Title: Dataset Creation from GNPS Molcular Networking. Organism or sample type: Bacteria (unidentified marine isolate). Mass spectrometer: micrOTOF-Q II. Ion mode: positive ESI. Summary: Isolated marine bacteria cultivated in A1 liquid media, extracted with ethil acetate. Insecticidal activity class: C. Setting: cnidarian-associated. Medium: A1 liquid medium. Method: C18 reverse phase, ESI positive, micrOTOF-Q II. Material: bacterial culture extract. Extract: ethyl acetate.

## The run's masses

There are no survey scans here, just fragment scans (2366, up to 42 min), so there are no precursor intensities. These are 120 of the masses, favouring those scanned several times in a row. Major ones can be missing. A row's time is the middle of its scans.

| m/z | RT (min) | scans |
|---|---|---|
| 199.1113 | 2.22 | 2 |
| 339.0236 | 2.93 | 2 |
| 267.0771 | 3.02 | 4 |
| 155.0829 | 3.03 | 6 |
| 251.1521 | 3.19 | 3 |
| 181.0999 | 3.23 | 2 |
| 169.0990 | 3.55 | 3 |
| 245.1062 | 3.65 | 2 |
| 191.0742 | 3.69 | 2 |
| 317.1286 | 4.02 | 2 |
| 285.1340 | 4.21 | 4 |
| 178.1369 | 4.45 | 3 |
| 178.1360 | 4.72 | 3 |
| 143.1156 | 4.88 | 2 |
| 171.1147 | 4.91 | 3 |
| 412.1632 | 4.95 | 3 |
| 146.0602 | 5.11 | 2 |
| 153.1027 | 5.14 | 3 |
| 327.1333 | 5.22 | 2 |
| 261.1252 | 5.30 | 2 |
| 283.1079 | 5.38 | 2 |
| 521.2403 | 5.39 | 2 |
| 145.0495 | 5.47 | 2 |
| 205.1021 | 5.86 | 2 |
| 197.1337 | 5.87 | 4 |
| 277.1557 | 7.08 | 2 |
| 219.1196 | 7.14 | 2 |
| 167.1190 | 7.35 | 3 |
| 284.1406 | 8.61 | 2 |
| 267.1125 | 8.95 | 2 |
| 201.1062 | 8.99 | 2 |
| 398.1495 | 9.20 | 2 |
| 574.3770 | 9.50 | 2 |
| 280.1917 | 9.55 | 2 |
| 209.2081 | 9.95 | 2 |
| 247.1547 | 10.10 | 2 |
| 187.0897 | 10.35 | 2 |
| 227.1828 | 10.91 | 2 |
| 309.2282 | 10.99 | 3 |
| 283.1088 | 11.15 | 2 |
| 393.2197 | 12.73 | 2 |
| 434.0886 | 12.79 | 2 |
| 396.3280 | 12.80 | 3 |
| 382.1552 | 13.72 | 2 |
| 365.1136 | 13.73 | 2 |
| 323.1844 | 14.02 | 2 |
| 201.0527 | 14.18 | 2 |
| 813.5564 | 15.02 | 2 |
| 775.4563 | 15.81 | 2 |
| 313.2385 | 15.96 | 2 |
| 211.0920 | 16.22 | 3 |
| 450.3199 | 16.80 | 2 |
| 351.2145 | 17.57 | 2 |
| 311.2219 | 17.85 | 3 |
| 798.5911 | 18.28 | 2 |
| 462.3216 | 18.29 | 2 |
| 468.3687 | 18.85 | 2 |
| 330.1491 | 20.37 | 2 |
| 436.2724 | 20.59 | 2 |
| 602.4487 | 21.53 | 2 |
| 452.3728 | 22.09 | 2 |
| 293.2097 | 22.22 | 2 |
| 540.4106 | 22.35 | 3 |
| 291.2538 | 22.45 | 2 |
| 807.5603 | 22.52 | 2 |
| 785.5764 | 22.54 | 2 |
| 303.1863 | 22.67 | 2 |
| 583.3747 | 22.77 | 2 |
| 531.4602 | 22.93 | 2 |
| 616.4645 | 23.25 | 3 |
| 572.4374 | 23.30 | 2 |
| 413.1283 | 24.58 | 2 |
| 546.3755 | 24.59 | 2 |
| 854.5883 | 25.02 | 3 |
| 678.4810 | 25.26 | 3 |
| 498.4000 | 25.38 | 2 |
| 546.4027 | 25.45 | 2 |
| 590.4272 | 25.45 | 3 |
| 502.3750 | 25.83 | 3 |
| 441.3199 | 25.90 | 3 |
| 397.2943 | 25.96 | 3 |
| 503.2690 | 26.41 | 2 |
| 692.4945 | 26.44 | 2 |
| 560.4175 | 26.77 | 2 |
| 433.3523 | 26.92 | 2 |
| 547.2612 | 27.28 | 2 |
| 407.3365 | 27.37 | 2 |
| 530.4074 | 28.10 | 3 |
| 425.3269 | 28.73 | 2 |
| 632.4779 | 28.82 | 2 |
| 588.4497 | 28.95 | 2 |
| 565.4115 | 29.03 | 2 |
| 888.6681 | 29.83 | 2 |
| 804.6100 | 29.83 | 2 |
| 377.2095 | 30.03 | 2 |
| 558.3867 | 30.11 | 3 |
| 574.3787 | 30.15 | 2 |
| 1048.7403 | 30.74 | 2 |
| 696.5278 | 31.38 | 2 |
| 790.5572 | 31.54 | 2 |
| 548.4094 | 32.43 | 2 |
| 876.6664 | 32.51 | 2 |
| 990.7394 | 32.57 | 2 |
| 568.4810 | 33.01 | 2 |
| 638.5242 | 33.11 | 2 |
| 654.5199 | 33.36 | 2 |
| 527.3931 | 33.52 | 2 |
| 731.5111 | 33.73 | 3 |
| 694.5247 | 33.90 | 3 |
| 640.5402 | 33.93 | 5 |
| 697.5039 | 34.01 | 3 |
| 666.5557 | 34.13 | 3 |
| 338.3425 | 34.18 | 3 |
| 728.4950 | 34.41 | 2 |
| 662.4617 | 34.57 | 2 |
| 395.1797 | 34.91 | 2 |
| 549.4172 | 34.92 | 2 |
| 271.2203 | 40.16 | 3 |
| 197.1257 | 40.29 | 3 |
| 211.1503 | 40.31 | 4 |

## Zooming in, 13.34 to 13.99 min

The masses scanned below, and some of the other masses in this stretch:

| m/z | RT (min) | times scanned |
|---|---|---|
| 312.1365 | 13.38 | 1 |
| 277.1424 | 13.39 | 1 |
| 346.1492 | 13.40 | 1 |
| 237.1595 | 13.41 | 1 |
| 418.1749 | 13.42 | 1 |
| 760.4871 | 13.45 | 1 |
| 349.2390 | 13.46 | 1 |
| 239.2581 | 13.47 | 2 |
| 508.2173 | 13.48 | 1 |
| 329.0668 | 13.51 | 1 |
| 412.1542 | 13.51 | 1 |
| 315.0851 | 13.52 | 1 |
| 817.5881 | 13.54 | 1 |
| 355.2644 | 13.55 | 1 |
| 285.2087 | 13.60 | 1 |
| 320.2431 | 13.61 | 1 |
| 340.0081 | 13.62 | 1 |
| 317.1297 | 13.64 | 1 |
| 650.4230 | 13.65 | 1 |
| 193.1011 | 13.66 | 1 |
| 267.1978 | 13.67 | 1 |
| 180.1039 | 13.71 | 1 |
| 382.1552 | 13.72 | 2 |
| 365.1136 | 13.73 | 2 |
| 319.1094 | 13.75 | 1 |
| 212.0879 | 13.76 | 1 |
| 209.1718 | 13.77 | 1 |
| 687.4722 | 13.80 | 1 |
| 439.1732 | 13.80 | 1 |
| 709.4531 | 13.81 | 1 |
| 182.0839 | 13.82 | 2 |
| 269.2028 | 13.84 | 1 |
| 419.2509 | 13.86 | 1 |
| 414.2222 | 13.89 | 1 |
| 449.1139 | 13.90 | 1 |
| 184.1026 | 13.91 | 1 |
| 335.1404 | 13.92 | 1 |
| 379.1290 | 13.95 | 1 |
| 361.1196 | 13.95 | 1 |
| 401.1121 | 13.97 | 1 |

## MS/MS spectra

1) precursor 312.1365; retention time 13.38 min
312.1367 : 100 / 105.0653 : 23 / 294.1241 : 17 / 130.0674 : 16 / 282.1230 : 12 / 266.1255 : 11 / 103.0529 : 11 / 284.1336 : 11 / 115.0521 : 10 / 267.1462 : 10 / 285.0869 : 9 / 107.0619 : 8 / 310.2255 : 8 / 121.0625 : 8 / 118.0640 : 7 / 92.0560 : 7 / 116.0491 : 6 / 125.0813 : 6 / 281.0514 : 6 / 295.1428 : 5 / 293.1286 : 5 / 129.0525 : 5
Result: Neutral losses: H2O to 294.1241, CH2O to 282.1230. Small ions: 118.0640 C8H8N+, 116.0491 C8H6N+, 105.0653 C3H9N2O2+.

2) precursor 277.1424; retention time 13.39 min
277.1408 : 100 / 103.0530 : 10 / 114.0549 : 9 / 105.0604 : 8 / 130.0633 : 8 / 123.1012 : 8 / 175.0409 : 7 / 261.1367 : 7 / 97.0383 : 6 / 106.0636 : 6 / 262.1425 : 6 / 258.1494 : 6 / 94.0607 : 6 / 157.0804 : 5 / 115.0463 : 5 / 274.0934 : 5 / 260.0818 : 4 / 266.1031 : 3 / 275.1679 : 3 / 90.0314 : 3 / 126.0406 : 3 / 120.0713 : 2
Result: Small ions: 114.0549 C5H8NO2+, 103.0530 C8H7+.

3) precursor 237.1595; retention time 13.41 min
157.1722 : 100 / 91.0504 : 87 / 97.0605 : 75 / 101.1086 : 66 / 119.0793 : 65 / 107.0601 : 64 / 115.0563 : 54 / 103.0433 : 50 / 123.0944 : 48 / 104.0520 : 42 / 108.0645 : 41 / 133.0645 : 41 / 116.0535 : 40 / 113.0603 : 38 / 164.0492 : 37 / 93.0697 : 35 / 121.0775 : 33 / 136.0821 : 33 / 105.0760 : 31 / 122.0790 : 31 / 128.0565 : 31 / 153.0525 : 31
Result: Small ions: 107.0601 C6H7N2+, 93.0697 C7H9+.

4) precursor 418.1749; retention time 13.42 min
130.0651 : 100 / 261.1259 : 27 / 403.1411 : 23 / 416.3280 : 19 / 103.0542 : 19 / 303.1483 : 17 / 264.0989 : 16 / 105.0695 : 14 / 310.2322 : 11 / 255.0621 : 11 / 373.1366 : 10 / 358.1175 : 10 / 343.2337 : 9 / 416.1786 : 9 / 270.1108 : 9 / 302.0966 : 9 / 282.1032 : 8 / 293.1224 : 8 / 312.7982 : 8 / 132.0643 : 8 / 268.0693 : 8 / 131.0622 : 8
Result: Small ions: 132.0643 C5H10NO3+, 130.0651 C9H8N+, 105.0695 C8H9+, 103.0542 C8H7+. Often a marker: 130.0651 (indole methylene); isomers are possible.

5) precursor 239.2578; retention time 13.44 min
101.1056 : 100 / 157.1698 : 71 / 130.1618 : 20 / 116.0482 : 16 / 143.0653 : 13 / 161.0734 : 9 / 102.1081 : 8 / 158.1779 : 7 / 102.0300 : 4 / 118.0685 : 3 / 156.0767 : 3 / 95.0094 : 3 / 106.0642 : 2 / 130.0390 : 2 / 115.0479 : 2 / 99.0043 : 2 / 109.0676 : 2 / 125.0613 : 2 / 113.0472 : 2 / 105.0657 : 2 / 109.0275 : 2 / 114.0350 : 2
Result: No annotation.

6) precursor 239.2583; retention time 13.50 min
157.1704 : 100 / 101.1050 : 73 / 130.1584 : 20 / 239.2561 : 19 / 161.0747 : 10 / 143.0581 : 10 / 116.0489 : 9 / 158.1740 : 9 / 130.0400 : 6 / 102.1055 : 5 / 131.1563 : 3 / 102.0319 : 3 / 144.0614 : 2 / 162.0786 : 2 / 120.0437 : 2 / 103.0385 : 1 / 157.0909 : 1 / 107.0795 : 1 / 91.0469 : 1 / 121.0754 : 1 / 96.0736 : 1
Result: No annotation.

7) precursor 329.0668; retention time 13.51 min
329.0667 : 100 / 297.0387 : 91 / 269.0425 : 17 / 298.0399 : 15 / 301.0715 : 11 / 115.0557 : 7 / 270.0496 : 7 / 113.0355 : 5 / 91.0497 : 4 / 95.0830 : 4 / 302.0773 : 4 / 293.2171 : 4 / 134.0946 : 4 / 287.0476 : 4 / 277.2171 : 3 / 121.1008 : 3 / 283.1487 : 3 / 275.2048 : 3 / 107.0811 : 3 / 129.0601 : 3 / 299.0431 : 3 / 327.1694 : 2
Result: Neutral losses: CH4O to 297.0387, C2H4O2 to 269.0425.

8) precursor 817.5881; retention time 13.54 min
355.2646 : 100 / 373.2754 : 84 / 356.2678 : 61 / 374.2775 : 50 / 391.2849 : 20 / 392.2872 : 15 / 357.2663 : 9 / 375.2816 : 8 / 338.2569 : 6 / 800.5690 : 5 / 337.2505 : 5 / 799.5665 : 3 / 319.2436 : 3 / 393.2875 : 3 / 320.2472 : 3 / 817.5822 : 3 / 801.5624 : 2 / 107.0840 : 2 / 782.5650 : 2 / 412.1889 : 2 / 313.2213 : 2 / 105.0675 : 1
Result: Ion formula C48H81O10+; adduct and structure open.

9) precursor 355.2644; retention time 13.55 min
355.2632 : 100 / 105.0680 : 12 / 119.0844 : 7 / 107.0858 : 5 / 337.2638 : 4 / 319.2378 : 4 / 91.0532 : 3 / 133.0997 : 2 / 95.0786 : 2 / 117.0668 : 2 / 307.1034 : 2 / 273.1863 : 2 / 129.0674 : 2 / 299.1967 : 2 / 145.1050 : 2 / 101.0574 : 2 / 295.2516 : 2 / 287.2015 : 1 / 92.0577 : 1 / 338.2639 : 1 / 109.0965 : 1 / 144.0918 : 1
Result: Ion formula probably C24H35O2+. This scan alone may not settle the call.

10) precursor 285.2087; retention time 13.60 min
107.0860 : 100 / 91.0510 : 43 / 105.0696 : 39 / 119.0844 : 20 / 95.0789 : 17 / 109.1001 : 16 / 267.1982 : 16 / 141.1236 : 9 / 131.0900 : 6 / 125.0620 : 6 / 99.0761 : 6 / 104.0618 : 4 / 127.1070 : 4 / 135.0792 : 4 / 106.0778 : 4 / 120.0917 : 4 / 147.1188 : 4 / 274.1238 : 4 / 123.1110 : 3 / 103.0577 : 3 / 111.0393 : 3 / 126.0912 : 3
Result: Small ions: 109.1001 C8H13+, 107.0860 C8H11+.

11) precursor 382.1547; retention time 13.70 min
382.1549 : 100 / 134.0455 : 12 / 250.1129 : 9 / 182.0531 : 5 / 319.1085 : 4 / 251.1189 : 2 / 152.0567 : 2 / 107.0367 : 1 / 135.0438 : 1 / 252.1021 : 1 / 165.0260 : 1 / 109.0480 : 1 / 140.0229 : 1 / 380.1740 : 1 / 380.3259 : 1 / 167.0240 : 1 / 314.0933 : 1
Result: [M+H]+ of C16H23N5O4S, probably CSc1nc(NCC=C(C)C)c2ncn(C3OC(CO)C(O)C3O)c2n1. Likely class: Purine nucleosides.
Candidates for C16H23N5O4S [M+H]+, with the chance of each: CSc1nc(NCC=C(C)C)c2ncn(C3OC(CO)C(O)C3O)c2n1, p=0.72; other, p=0.28
Peak formulas, by exact mass: 382.1549 C16H24N5O4S+ (precursor); 252.1021 C11H16N4OS+•; 250.1129 C13H18N2OS+•; 152.0567 C5H6N5O+; 135.0438 C8H7O2+; 134.0455 C5H4N5+; 107.0367 C6H5NO+•

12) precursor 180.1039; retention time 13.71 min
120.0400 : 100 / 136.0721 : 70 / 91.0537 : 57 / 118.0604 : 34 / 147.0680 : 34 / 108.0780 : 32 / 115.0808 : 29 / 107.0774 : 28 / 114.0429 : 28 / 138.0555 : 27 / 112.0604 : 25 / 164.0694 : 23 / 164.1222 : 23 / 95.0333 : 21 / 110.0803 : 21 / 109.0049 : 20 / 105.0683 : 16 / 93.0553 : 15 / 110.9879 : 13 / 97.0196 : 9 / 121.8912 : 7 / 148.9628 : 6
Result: Ion formula probably C10H14NO2+. This scan alone may not settle the call. Much of the strong signal is not assigned to this ion.

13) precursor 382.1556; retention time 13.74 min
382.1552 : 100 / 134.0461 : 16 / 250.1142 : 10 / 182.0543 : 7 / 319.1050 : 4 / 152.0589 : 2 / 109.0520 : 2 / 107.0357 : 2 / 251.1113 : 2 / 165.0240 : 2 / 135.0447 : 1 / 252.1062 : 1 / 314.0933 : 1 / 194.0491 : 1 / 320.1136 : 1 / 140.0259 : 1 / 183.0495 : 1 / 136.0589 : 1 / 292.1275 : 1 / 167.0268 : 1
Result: [M+H]+ of C16H23N5O4S, probably CSc1nc(NCC=C(C)C)c2ncn(C3OC(CO)C(O)C3O)c2n1. Likely class: Purine nucleosides.
Candidates for C16H23N5O4S [M+H]+, with the chance of each: CSc1nc(NCC=C(C)C)c2ncn(C3OC(CO)C(O)C3O)c2n1, p=0.73; other, p=0.27
Peak formulas, by exact mass: 382.1552 C16H24N5O4S+ (precursor); 251.1113 C11H15N4O3+; 194.0491 C7H8N5S+; 183.0495 C6H7N4O3+; 182.0543 C7H8N3O3+; 165.0240 C8H7NOS+•; 134.0461 C5H4N5+; 109.0520 C6H7NO+•

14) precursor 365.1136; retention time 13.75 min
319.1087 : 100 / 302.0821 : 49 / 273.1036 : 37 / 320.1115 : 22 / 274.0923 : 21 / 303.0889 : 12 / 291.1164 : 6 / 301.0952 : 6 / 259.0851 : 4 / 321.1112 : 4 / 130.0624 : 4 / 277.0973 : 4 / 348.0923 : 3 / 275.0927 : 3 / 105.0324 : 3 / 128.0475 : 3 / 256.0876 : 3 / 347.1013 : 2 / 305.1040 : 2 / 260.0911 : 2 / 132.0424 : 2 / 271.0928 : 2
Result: Tentative formulas, best first: C17H18FN2O6+, score 0.52. The first would be C17H17FN2O6 as [M+H]+. Under C17H18FN2O6+: assigned product ions: 319.1087 C16H16FN2O4+, 302.0821 C16H13FNO4+, 301.0952 C16H14FN2O3+, 273.1036 C15H14FN2O2+, 259.0851 C14H12FN2O2+.

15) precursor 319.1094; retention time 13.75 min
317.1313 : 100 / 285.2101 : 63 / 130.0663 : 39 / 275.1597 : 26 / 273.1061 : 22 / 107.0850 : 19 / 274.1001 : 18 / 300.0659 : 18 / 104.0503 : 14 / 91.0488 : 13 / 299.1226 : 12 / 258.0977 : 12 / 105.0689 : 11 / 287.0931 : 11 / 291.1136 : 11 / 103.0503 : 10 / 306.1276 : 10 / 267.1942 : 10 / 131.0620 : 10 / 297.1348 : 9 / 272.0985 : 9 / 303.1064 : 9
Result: Small ions: 107.0850 C8H11+, 105.0689 C8H9+.

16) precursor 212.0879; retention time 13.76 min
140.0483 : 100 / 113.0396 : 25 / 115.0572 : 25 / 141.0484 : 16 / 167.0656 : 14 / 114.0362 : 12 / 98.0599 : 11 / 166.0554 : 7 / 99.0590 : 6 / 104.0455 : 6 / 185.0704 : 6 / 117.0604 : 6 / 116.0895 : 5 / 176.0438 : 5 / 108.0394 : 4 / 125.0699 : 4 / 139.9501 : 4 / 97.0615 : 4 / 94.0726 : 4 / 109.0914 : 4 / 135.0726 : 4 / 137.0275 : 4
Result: Neutral losses: CH3NO to 167.0656. Small ions: 98.0599 C5H8NO+.

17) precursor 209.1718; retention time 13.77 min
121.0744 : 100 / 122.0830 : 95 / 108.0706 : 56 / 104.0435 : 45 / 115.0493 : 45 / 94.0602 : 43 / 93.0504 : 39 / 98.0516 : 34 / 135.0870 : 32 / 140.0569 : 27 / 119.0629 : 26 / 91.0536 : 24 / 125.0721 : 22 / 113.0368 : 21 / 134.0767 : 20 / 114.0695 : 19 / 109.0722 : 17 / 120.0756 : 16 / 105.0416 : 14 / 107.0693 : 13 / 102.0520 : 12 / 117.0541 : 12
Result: Small ions: 107.0693 C4H11O3+.

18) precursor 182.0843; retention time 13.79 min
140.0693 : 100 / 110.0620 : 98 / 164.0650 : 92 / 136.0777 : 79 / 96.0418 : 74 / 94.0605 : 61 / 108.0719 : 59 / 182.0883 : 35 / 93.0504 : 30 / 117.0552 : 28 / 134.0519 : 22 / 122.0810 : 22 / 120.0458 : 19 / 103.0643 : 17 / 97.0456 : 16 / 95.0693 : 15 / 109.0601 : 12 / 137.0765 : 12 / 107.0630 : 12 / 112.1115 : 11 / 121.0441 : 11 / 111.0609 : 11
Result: Neutral losses: CH2O2 to 136.0777. Small ions: 122.0810 C4H12NO3+.

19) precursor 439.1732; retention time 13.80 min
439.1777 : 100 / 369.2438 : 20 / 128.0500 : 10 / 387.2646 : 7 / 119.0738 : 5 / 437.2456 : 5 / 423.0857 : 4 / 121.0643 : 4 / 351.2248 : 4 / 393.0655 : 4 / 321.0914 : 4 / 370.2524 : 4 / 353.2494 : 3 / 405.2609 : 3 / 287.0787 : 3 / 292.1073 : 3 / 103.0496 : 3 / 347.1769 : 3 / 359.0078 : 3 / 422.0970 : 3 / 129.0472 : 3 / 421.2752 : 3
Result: Small ions: 103.0496 C3H7N2O2+.

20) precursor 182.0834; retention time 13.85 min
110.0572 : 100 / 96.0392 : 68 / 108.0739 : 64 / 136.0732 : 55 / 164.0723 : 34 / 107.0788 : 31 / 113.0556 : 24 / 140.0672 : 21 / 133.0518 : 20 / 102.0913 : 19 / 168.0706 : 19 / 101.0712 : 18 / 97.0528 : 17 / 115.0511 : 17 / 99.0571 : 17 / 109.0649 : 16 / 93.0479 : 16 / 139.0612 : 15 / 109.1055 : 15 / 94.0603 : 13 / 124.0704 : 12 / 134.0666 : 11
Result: Neutral losses: H2O to 164.0723. Small ions: 102.0913 C5H12NO+.

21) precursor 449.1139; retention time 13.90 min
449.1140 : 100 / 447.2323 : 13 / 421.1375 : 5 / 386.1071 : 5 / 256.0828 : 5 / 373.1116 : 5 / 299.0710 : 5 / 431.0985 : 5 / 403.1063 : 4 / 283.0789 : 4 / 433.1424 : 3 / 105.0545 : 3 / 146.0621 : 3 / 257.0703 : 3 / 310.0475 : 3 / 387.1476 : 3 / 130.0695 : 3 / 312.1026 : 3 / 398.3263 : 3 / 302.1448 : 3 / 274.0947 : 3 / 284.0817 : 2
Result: Neutral losses: H2O to 431.0985, CH2O2 to 403.1063. Small ions: 105.0545 C4H9O3+.

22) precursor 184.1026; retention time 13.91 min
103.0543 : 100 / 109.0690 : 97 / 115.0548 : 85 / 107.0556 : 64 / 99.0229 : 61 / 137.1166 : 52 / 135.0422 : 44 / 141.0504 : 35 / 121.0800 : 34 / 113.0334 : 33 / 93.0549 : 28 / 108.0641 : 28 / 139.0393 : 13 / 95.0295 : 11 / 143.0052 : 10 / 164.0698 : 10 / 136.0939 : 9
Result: Neutral losses: C2H5NO2 to 109.0690. Small ions: 108.0641 C3H10NO3+.

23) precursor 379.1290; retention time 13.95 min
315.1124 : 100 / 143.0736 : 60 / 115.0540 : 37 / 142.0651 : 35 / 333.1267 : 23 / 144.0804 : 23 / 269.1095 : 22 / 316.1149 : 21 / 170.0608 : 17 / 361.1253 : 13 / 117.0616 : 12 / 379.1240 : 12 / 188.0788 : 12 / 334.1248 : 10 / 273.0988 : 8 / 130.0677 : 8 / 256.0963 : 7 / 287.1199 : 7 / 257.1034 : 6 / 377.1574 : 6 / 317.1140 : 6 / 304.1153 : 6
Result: Small ions: 144.0804 C10H10N+, 142.0651 C10H8N+, 115.0540 C9H7+.

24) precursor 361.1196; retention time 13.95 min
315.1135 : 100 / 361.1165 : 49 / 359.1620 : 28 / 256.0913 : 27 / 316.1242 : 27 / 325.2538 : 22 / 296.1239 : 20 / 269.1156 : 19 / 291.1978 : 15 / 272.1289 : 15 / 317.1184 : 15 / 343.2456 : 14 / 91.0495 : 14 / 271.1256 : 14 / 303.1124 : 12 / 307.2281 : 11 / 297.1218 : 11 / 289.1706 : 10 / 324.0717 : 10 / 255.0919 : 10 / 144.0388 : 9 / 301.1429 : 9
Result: Ion formula probably C21H17N2O4+.

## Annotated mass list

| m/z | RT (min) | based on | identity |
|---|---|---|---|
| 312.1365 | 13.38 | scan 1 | no label |
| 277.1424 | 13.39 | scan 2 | no label |
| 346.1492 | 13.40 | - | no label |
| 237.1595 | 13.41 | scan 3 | no label |
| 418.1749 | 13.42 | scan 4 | no label |
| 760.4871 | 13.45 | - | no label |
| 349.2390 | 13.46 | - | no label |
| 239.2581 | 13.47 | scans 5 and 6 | no label |
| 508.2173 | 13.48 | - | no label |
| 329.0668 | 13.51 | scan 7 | no label |
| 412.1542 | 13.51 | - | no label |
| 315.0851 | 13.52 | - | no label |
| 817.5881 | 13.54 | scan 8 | probably C48H81O10+ |
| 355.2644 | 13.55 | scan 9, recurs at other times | tentatively C24H35O2+ (perhaps background, or a peak's tail) |
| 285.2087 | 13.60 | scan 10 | no label |
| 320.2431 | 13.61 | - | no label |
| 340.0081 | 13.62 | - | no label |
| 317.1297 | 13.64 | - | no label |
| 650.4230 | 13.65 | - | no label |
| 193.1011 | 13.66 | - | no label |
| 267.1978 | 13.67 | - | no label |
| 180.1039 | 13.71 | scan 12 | tentatively C10H14NO2+ (the spectrum may be mixed) |
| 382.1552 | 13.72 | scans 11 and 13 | likely CSc1nc(NCC=C(C)C)c2ncn(C3OC(CO)C(O)C3O)c2n1, C16H23N5O4S [M+H]+ |
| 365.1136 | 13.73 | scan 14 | no label |
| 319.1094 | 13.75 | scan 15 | no label |
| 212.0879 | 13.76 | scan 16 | no label |
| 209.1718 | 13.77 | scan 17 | no label |
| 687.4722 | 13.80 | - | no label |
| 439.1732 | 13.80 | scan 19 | no label |
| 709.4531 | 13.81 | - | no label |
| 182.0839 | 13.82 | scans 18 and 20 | no label |
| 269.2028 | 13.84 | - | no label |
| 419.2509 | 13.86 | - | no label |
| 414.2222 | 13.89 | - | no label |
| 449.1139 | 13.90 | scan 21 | no label |
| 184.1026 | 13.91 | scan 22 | no label |
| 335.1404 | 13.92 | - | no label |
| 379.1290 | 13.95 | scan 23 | no label |
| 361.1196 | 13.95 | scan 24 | tentatively C21H17N2O4+ |
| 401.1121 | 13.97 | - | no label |